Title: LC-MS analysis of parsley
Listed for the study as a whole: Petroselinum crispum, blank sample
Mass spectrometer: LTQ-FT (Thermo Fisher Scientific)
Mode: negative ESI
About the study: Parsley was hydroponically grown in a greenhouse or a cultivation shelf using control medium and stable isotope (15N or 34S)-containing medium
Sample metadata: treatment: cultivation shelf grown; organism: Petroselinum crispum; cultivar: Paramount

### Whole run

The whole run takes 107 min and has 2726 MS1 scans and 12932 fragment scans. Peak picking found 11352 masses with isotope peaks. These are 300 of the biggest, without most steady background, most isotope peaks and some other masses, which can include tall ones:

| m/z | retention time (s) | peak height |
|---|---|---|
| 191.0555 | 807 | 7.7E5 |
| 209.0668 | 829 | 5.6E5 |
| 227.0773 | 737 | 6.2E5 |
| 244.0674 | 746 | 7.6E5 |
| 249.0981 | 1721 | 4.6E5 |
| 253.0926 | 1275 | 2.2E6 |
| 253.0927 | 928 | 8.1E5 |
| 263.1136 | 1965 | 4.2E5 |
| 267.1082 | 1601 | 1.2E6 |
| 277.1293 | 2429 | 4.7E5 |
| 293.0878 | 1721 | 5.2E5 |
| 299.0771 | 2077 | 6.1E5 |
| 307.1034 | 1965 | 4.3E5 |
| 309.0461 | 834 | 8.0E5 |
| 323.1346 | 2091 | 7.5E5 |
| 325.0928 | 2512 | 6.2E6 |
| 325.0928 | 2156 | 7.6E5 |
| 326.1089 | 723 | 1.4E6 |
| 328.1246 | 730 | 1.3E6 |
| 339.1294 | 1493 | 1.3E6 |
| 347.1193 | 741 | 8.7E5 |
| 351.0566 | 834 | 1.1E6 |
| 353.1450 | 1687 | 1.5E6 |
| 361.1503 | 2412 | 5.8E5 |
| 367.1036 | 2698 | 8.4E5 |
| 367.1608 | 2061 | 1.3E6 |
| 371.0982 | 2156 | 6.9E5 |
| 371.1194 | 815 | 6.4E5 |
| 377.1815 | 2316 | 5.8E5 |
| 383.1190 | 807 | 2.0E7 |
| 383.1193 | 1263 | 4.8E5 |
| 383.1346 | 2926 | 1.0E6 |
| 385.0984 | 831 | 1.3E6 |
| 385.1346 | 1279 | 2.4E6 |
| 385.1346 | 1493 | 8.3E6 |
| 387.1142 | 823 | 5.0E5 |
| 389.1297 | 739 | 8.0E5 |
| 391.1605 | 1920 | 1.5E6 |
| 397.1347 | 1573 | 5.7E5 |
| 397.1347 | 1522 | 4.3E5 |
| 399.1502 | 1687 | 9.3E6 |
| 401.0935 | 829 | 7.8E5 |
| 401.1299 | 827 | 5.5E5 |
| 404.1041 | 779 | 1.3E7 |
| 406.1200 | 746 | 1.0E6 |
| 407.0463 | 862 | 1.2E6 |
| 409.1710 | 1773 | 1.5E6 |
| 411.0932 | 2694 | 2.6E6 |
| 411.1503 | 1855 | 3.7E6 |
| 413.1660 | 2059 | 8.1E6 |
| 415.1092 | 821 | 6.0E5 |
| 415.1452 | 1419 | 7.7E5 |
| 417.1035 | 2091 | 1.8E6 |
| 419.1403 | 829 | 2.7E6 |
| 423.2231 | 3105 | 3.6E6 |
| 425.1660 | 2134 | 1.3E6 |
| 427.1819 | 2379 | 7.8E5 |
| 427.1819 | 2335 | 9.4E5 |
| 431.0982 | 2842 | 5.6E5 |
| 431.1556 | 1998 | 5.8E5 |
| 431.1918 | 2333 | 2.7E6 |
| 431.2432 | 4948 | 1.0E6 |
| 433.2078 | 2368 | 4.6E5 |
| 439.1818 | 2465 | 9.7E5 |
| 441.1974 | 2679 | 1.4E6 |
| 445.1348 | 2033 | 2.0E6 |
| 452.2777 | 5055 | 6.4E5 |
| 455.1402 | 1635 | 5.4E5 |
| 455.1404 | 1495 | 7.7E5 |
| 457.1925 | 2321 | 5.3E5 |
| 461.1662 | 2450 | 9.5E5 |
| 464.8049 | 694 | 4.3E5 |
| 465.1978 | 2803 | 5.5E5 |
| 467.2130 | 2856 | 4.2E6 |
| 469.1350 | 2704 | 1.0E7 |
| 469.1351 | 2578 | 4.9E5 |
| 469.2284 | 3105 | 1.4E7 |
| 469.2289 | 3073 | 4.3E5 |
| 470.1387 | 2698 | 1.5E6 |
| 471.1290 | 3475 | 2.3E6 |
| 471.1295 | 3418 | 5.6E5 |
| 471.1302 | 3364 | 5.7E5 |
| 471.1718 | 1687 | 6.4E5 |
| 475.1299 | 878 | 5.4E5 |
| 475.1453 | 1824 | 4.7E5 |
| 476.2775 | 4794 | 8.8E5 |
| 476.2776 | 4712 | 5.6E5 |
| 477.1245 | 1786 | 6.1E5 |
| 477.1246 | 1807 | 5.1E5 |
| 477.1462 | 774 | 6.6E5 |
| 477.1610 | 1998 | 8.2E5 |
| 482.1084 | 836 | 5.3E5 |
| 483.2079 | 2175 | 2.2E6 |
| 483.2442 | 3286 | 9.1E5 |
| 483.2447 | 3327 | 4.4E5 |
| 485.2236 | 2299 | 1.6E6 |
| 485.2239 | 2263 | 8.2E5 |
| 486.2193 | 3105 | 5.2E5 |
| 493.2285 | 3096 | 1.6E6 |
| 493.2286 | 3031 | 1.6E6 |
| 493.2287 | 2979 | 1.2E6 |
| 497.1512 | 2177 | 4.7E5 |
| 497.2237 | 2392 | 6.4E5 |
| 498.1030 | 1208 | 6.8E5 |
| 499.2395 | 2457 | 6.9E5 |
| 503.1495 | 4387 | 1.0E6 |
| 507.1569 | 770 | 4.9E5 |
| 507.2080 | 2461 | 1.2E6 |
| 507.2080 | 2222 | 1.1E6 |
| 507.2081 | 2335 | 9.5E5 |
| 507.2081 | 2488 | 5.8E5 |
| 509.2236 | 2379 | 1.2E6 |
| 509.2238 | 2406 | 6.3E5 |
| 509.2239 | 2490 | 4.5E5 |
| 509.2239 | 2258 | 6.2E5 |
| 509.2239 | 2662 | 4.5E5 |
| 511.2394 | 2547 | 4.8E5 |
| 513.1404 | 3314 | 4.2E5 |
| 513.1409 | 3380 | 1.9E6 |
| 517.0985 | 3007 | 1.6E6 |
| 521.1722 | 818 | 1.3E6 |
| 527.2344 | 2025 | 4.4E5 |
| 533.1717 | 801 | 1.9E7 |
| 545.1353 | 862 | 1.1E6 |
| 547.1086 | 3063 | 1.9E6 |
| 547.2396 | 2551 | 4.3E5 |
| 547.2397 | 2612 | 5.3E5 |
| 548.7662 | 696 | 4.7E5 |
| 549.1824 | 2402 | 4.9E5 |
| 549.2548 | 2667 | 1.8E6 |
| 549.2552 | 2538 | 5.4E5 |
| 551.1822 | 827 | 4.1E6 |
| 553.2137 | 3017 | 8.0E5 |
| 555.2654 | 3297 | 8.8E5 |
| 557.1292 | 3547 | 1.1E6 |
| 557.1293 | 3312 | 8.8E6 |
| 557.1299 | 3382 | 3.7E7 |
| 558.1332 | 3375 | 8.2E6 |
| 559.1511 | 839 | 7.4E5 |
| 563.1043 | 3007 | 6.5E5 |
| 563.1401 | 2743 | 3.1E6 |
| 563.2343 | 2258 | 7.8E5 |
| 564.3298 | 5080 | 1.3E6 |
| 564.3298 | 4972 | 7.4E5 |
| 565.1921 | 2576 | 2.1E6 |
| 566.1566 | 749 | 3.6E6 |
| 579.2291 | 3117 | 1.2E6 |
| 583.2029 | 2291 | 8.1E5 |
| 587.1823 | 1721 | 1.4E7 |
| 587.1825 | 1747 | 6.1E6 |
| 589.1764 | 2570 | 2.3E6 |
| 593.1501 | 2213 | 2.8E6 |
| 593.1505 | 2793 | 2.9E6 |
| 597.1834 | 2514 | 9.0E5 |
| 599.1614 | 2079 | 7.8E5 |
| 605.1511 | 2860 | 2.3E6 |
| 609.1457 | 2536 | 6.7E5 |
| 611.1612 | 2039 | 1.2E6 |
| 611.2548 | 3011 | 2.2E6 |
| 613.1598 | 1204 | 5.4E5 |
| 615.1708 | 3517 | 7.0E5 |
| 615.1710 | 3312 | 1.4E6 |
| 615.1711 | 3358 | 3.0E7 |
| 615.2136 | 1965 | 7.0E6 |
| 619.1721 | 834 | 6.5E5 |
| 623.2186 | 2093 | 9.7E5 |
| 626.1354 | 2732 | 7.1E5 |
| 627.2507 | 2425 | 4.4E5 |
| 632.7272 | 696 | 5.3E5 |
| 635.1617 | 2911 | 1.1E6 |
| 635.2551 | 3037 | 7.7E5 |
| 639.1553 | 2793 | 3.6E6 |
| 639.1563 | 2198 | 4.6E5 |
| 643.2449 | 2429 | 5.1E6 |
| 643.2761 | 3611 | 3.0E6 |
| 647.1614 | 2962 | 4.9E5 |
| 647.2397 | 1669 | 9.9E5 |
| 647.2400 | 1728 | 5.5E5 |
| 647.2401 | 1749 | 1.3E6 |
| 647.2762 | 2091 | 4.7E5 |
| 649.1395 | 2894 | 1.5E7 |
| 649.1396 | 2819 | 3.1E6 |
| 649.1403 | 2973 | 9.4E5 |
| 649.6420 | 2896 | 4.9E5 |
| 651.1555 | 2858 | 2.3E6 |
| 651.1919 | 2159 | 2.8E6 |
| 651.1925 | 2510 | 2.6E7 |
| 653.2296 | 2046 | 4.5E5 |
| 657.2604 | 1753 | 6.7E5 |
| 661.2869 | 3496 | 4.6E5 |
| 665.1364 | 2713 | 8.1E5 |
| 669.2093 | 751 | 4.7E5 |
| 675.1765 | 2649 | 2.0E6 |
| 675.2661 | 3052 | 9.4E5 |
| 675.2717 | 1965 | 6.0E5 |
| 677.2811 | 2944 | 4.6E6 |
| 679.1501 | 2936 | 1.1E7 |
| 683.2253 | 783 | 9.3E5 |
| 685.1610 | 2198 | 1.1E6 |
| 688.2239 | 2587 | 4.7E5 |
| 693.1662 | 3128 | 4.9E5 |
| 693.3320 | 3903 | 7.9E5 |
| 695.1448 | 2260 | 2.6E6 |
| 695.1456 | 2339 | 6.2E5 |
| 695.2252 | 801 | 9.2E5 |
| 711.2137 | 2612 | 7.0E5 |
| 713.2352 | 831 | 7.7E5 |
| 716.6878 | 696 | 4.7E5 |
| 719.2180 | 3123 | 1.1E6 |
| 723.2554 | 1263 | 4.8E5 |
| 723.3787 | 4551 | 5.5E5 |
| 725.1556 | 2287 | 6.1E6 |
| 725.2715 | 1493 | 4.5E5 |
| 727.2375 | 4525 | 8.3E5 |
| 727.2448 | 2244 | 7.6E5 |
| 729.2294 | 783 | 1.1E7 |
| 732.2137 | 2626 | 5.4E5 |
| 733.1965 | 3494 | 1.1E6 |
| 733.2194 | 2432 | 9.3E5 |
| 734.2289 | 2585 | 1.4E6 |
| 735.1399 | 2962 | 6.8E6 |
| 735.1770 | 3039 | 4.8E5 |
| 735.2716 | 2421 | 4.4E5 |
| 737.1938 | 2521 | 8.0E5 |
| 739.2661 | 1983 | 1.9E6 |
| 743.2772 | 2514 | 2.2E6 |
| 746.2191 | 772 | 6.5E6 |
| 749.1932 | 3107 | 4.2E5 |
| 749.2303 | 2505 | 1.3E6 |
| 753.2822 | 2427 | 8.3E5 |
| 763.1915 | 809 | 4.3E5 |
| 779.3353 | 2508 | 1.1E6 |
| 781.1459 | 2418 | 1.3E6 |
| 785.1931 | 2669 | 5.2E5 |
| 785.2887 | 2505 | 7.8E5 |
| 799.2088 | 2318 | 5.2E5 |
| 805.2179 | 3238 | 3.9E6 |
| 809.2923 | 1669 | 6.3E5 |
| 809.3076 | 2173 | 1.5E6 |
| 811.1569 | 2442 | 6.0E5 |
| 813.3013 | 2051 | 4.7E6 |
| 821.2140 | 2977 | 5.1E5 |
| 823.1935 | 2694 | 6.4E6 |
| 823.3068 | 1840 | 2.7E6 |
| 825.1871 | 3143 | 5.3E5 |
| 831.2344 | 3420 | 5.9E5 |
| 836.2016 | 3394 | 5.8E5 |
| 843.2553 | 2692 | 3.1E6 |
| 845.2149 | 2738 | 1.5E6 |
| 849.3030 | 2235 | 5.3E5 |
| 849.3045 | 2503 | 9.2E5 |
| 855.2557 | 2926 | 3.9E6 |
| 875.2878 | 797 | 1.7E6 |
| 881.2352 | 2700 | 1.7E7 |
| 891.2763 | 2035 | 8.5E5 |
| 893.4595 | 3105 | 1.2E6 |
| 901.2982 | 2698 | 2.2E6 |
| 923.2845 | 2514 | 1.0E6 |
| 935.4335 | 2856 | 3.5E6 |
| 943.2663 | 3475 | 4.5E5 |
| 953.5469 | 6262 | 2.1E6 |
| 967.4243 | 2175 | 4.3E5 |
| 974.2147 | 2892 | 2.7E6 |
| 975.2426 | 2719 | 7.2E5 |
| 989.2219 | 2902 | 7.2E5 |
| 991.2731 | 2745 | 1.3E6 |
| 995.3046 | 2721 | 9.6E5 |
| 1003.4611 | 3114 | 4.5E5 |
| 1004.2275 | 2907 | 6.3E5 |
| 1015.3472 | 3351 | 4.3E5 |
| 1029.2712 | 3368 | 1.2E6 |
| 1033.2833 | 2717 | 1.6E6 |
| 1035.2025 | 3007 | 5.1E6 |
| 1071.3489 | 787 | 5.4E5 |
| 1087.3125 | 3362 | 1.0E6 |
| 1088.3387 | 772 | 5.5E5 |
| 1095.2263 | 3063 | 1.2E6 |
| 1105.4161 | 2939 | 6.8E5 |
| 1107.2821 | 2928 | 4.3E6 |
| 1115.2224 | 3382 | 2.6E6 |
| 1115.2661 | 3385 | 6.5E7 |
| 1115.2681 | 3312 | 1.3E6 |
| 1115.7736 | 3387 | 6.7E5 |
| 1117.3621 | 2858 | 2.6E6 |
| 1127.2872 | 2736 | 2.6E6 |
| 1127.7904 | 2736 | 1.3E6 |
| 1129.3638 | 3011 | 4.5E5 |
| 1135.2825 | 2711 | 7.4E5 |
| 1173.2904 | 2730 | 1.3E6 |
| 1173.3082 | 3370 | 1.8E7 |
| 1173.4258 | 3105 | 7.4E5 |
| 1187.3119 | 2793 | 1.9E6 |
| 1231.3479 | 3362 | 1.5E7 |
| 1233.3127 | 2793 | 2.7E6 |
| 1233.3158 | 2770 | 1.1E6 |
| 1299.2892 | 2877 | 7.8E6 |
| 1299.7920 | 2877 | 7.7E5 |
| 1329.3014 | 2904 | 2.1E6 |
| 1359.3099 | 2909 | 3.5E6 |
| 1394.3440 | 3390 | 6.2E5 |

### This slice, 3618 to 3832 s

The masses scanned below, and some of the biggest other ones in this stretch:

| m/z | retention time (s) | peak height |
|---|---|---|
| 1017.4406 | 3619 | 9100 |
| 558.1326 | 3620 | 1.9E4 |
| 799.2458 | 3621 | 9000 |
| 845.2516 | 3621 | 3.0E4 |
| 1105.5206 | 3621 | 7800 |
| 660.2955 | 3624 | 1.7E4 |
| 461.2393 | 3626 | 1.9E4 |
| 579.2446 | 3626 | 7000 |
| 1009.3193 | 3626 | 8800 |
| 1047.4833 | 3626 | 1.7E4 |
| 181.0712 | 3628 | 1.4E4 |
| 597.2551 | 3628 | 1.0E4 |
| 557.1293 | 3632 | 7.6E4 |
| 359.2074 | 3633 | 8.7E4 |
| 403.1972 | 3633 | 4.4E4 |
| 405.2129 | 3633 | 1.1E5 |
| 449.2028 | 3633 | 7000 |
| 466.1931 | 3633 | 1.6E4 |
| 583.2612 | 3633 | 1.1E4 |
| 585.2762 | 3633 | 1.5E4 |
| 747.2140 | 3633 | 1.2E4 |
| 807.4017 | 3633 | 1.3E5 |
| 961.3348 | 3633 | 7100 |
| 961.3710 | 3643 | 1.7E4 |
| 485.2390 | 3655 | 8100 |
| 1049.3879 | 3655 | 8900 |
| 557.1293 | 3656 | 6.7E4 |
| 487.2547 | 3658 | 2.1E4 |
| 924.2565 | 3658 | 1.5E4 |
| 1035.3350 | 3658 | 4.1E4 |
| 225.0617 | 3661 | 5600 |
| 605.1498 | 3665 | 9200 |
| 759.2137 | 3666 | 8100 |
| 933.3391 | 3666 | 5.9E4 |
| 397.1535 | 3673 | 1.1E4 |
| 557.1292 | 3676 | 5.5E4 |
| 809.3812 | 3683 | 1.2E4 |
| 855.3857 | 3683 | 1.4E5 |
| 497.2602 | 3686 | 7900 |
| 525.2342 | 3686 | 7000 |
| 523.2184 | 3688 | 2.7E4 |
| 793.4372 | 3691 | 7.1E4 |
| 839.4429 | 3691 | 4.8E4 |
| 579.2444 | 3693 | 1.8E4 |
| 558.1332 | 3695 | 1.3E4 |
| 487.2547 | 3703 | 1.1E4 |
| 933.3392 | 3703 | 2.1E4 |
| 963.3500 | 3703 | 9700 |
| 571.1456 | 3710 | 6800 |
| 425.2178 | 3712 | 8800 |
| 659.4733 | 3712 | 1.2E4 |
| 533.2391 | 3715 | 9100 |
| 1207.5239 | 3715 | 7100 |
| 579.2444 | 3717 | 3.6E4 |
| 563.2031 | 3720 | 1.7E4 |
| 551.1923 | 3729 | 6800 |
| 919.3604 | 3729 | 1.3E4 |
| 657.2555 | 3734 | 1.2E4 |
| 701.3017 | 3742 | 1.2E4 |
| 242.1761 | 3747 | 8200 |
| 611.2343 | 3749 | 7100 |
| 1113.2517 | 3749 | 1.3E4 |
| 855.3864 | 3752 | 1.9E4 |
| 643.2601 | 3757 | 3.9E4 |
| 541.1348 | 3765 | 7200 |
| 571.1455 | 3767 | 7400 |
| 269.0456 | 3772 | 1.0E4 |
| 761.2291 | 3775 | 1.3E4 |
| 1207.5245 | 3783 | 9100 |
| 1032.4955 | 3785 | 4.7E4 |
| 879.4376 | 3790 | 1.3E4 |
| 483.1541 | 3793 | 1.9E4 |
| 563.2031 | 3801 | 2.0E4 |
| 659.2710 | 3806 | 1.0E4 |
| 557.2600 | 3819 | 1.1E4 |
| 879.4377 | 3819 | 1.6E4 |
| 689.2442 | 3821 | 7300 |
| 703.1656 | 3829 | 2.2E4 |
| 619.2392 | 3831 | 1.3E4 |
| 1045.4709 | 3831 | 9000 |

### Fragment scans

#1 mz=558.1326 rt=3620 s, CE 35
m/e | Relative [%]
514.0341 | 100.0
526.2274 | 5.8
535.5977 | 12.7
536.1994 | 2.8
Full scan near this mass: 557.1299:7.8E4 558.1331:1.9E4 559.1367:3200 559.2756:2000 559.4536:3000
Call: Tentative composition C27H25O13-. The selected precursor is its M+1 isotope peak.

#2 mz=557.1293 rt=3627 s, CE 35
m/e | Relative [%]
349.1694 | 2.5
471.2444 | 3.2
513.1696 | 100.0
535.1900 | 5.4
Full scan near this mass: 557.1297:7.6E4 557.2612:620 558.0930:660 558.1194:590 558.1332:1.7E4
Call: Tentative composition C27H25O13-. This scan alone may not settle the call. Some main peaks are unassigned, so the spectrum may be mixed.

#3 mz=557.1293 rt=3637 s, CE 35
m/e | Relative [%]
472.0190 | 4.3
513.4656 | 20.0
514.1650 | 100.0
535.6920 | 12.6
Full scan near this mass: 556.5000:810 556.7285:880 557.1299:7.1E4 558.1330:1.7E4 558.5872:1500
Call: Tentative composition C27H25O13-. This scan alone may not settle the call. Some main peaks are unassigned, so the spectrum may be mixed.

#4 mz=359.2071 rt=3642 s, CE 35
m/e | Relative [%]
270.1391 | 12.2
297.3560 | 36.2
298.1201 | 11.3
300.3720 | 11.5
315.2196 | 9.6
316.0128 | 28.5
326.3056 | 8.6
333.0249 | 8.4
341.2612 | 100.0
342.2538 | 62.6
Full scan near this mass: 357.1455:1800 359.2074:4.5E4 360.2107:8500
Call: Tentative composition C18H31O7-. Some main peaks are unassigned, so the spectrum may be mixed.

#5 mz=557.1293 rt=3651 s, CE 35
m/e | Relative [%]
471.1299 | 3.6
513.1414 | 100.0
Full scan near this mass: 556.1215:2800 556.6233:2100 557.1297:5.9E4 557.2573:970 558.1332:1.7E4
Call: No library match. Ranked ion formulas (unconfirmed): C27H25O13- 0.86. If right, neutral C27H26O13, [M-H]-. Mass differences fit CO2 to 513.1414.

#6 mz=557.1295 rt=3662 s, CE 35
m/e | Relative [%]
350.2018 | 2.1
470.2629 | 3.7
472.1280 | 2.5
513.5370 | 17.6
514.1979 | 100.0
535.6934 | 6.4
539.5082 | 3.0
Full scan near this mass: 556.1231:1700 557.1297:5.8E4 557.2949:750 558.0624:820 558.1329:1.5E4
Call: Tentative composition C27H25O13-. This scan alone may not settle the call. Some main peaks are unassigned, so the spectrum may be mixed.

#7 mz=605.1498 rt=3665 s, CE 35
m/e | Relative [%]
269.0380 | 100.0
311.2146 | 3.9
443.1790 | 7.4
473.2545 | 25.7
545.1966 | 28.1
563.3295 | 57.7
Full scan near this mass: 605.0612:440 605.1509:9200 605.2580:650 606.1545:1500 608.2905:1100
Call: Tentative composition C28H29O15-. This scan alone may not settle the call. Some main peaks are unassigned, so the spectrum may be mixed.

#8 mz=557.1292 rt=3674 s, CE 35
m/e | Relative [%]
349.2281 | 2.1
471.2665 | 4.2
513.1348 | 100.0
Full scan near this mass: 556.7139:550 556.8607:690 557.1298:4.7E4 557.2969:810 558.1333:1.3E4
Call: Tentative composition C27H25O13-. This scan alone may not settle the call.

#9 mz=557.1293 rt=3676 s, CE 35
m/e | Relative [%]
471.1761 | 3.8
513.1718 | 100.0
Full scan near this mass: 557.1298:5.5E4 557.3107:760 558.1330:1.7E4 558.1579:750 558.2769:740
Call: Tentative composition C27H25O13-. This scan alone may not settle the call. Some main peaks are unassigned, so the spectrum may be mixed.

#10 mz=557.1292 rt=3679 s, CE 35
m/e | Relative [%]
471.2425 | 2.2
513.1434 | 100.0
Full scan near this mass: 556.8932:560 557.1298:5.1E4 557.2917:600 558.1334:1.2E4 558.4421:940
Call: Tentative composition C27H25O13-. This scan alone may not settle the call.

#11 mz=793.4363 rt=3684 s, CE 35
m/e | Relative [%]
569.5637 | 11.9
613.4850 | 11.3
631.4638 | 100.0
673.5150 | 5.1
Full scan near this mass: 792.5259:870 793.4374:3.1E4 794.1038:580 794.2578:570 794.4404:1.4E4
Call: Tentative composition C42H65O14-. This ion alone may not settle the call.

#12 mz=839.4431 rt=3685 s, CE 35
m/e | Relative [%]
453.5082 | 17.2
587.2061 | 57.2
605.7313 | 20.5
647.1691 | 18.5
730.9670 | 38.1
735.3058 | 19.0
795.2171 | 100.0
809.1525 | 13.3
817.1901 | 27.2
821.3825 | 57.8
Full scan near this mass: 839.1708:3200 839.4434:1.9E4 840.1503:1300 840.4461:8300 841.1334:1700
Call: Tentative composition C43H67O16-. Some main peaks are unassigned, so the spectrum may be mixed.

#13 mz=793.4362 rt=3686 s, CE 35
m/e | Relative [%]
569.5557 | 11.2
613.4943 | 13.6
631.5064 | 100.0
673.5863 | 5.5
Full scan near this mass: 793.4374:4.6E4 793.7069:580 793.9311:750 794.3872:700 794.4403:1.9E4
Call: Tentative composition C42H65O14-. This ion alone may not settle the call. Some main peaks are unassigned, so the spectrum may be mixed.

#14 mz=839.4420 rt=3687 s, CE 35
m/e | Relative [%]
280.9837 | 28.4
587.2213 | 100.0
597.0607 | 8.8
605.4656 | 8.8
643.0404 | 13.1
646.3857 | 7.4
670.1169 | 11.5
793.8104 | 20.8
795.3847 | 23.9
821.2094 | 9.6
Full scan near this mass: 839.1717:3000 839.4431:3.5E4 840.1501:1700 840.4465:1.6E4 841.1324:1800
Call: Tentative composition C43H67O16-. This scan alone may not settle the call. Some main peaks are unassigned, so the spectrum may be mixed.

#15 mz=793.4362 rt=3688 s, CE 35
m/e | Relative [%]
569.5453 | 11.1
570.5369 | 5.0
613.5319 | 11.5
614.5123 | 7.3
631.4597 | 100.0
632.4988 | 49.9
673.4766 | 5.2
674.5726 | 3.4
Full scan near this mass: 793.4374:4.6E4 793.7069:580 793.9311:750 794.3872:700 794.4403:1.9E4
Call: Tentative composition C42H65O14-. This ion alone may not settle the call. Confidence 0.78.
Peak assignments:
631.4597: C38H63O7-

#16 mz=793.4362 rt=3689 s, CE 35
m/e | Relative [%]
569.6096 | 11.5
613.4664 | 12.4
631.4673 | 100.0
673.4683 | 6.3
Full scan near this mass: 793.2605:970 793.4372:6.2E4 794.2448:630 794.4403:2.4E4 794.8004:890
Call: Tentative composition C42H65O14-. This ion alone may not settle the call. Some main peaks are unassigned, so the spectrum may be mixed.

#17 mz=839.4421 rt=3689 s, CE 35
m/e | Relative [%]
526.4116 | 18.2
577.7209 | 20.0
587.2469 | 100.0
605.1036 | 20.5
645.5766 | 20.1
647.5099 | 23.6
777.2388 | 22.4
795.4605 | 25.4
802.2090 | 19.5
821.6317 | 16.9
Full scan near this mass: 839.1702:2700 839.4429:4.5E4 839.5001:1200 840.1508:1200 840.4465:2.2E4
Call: Tentative composition C43H67O16-. This scan alone may not settle the call. Some main peaks are unassigned, so the spectrum may be mixed.

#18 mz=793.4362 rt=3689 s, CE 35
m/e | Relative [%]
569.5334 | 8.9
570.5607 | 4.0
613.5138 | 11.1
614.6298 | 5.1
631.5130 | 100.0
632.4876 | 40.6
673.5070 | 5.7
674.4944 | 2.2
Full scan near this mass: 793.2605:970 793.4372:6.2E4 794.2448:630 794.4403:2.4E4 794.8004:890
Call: Tentative composition C42H65O14-. This ion alone may not settle the call. Some main peaks are unassigned, so the spectrum may be mixed.

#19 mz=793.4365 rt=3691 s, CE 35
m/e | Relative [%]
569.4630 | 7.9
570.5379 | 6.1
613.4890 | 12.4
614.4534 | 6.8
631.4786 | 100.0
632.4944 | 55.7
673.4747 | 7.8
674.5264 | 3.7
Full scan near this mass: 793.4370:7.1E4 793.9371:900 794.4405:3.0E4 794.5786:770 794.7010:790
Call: Tentative composition C42H65O14-. This ion alone may not settle the call. Some main peaks are unassigned, so the spectrum may be mixed.

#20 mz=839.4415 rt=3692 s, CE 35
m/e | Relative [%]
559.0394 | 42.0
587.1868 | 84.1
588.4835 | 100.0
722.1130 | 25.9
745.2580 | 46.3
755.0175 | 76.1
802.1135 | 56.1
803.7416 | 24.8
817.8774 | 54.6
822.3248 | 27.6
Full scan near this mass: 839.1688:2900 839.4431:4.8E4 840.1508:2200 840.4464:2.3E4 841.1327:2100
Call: Tentative composition C43H67O16-. This scan alone may not settle the call. Some main peaks are unassigned, so the spectrum may be mixed.

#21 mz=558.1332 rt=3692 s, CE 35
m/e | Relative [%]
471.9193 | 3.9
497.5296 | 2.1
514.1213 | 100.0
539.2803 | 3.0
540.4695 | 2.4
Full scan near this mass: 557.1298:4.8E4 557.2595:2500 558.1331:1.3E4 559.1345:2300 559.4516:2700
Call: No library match. Ranked ion formulas (unconfirmed): C18H29N3O15P- 0.09.

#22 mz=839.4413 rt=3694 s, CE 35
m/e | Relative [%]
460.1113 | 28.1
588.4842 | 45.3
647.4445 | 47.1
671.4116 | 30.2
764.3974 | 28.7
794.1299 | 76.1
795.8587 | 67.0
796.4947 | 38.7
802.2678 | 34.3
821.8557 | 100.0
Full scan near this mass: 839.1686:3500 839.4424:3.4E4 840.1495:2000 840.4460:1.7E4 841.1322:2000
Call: Tentative composition C43H67O16-. This scan alone may not settle the call. Some main peaks are unassigned, so the spectrum may be mixed.

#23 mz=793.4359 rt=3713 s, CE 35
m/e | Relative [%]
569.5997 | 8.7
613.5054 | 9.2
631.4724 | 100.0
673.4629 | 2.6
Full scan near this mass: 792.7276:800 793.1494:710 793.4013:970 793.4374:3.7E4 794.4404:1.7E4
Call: The ion is C42H65O14-. This scan alone may not settle the call. Some main peaks are unassigned, so the spectrum may be mixed.

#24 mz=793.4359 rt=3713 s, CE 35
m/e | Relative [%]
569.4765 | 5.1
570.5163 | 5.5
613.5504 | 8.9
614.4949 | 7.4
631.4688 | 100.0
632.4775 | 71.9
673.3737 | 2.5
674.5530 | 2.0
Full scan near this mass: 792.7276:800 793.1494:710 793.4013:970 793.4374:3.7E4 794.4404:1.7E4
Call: The ion is C42H65O14-. This scan alone may not settle the call. Some main peaks are unassigned, so the spectrum may be mixed.

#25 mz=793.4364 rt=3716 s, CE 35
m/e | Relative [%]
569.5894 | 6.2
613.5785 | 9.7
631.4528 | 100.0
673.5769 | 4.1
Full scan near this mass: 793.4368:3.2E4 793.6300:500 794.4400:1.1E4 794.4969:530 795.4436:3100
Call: The ion is C42H65O14-. This scan alone may not settle the call.

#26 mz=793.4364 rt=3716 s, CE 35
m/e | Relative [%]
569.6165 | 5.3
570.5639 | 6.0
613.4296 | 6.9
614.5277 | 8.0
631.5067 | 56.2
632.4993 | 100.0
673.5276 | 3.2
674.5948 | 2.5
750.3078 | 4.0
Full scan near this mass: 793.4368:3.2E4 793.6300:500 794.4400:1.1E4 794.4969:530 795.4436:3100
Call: The ion is C42H65O14-. This scan alone may not settle the call. Some main peaks are unassigned, so the spectrum may be mixed.

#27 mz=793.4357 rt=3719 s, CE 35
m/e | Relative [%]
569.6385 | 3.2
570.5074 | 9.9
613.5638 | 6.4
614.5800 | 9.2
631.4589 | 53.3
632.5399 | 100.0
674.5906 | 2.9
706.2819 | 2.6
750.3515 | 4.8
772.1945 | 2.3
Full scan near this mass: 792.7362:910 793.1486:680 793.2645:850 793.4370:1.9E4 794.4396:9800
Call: The ion is C42H65O14-. This scan alone may not settle the call. Some main peaks are unassigned, so the spectrum may be mixed.

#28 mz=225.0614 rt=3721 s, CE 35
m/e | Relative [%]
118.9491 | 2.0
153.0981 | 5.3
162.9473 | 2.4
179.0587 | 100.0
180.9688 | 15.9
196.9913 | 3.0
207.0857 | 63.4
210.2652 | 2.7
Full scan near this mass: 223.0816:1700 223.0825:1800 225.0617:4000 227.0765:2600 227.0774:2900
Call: Tentative composition C7H13O8-.

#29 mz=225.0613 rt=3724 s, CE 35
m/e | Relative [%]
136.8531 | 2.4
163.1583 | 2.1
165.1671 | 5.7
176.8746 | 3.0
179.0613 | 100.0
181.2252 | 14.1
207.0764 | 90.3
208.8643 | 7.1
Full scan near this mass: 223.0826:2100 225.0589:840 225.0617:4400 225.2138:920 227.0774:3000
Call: Tentative composition C7H13O8-. Some main peaks are unassigned, so the spectrum may be mixed.

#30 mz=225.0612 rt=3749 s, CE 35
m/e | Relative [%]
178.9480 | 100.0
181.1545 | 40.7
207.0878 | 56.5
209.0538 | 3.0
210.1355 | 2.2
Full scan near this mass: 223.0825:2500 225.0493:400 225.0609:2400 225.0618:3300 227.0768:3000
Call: Tentative composition C7H13O8-. This scan alone may not settle the call. Some main peaks are unassigned, so the spectrum may be mixed.

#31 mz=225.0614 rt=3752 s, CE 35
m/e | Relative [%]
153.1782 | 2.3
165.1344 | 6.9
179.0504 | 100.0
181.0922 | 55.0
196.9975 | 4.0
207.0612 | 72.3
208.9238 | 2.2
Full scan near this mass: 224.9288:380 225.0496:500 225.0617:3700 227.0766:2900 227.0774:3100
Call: Tentative composition C7H13O8-. Some main peaks are unassigned, so the spectrum may be mixed.

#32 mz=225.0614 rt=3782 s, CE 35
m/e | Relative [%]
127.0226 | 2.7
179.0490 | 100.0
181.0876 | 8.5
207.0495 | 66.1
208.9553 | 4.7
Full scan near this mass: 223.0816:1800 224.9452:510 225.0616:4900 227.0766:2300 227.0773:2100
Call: Tentative composition C7H13O8-. Some main peaks are unassigned, so the spectrum may be mixed.

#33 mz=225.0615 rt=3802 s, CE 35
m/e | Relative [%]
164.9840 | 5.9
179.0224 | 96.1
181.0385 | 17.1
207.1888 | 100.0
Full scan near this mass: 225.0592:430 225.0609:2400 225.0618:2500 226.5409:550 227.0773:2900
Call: Tentative composition C7H13O8-. This scan alone may not settle the call. Some main peaks are unassigned, so the spectrum may be mixed. The spectrum may be mixed.

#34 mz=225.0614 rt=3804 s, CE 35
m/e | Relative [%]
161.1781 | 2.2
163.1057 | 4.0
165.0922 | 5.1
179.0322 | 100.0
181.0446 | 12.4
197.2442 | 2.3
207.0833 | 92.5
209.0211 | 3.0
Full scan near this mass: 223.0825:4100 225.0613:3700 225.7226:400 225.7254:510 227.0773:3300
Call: Tentative composition C7H13O8-. This ion alone may not settle the call. Some main peaks are unassigned, so the spectrum may be mixed.

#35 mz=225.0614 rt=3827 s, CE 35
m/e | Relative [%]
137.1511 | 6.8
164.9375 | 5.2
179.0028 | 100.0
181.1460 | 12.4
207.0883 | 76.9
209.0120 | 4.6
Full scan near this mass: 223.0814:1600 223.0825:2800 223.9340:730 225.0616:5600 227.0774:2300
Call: Tentative composition C7H13O8-. This scan alone may not settle the call. Some main peaks are unassigned, so the spectrum may be mixed.

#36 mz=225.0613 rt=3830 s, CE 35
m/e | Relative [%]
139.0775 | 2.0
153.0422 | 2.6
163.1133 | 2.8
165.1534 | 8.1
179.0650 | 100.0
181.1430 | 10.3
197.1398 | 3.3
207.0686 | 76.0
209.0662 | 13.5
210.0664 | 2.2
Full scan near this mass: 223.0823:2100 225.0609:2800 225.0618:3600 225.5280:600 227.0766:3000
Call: Tentative composition C7H13O8-. This scan alone may not settle the call. Some main peaks are unassigned, so the spectrum may be mixed.

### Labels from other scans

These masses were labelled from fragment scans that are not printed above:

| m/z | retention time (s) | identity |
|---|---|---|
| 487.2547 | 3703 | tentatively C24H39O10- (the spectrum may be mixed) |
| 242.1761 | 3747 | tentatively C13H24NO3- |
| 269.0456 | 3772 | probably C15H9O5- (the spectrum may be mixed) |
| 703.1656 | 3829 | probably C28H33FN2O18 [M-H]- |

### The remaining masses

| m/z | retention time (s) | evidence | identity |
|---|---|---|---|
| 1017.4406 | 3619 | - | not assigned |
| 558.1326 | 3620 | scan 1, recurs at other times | perhaps an isotope peak of C27H25O13- (perhaps background, or a peak's tail) |
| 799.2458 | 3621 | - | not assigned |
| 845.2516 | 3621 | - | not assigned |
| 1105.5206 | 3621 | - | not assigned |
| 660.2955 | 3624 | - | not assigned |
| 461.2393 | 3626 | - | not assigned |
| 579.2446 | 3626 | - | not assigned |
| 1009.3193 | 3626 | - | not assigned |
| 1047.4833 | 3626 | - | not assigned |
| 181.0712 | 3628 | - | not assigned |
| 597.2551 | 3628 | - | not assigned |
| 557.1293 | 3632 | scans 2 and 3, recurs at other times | tentatively C27H25O13- (the spectrum may be mixed) (perhaps background, or a peak's tail) |
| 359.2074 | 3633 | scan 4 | tentatively C18H31O7- (the spectrum may be mixed) |
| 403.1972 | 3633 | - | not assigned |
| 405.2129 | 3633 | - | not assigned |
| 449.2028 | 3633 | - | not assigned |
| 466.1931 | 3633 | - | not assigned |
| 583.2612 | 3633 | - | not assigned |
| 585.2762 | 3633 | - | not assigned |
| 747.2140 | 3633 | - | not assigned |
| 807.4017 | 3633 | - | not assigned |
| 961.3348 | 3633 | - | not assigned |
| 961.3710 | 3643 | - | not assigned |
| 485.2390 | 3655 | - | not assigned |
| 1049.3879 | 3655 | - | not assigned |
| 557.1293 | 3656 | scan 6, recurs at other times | tentatively C27H25O13- (the spectrum may be mixed) (perhaps background, or a peak's tail) |
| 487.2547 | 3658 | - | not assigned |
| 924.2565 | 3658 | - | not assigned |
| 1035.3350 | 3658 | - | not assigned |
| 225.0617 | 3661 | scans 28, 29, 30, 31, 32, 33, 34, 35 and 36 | tentatively C7H13O8- |
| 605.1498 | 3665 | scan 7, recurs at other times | tentatively C28H29O15- (the spectrum may be mixed) (perhaps background, or a peak's tail) |
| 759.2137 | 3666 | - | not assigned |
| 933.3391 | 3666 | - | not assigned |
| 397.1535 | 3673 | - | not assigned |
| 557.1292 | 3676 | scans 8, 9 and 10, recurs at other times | tentatively C27H25O13- (perhaps background, or a peak's tail) |
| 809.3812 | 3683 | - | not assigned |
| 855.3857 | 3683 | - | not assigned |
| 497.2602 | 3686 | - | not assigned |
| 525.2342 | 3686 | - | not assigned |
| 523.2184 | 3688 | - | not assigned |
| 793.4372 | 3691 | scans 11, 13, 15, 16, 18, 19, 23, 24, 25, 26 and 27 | tentatively C42H65O14- |
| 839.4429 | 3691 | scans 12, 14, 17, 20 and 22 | tentatively C43H67O16- (the spectrum may be mixed) |
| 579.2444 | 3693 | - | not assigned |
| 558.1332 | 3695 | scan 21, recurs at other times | not assigned (perhaps background, or a peak's tail) |
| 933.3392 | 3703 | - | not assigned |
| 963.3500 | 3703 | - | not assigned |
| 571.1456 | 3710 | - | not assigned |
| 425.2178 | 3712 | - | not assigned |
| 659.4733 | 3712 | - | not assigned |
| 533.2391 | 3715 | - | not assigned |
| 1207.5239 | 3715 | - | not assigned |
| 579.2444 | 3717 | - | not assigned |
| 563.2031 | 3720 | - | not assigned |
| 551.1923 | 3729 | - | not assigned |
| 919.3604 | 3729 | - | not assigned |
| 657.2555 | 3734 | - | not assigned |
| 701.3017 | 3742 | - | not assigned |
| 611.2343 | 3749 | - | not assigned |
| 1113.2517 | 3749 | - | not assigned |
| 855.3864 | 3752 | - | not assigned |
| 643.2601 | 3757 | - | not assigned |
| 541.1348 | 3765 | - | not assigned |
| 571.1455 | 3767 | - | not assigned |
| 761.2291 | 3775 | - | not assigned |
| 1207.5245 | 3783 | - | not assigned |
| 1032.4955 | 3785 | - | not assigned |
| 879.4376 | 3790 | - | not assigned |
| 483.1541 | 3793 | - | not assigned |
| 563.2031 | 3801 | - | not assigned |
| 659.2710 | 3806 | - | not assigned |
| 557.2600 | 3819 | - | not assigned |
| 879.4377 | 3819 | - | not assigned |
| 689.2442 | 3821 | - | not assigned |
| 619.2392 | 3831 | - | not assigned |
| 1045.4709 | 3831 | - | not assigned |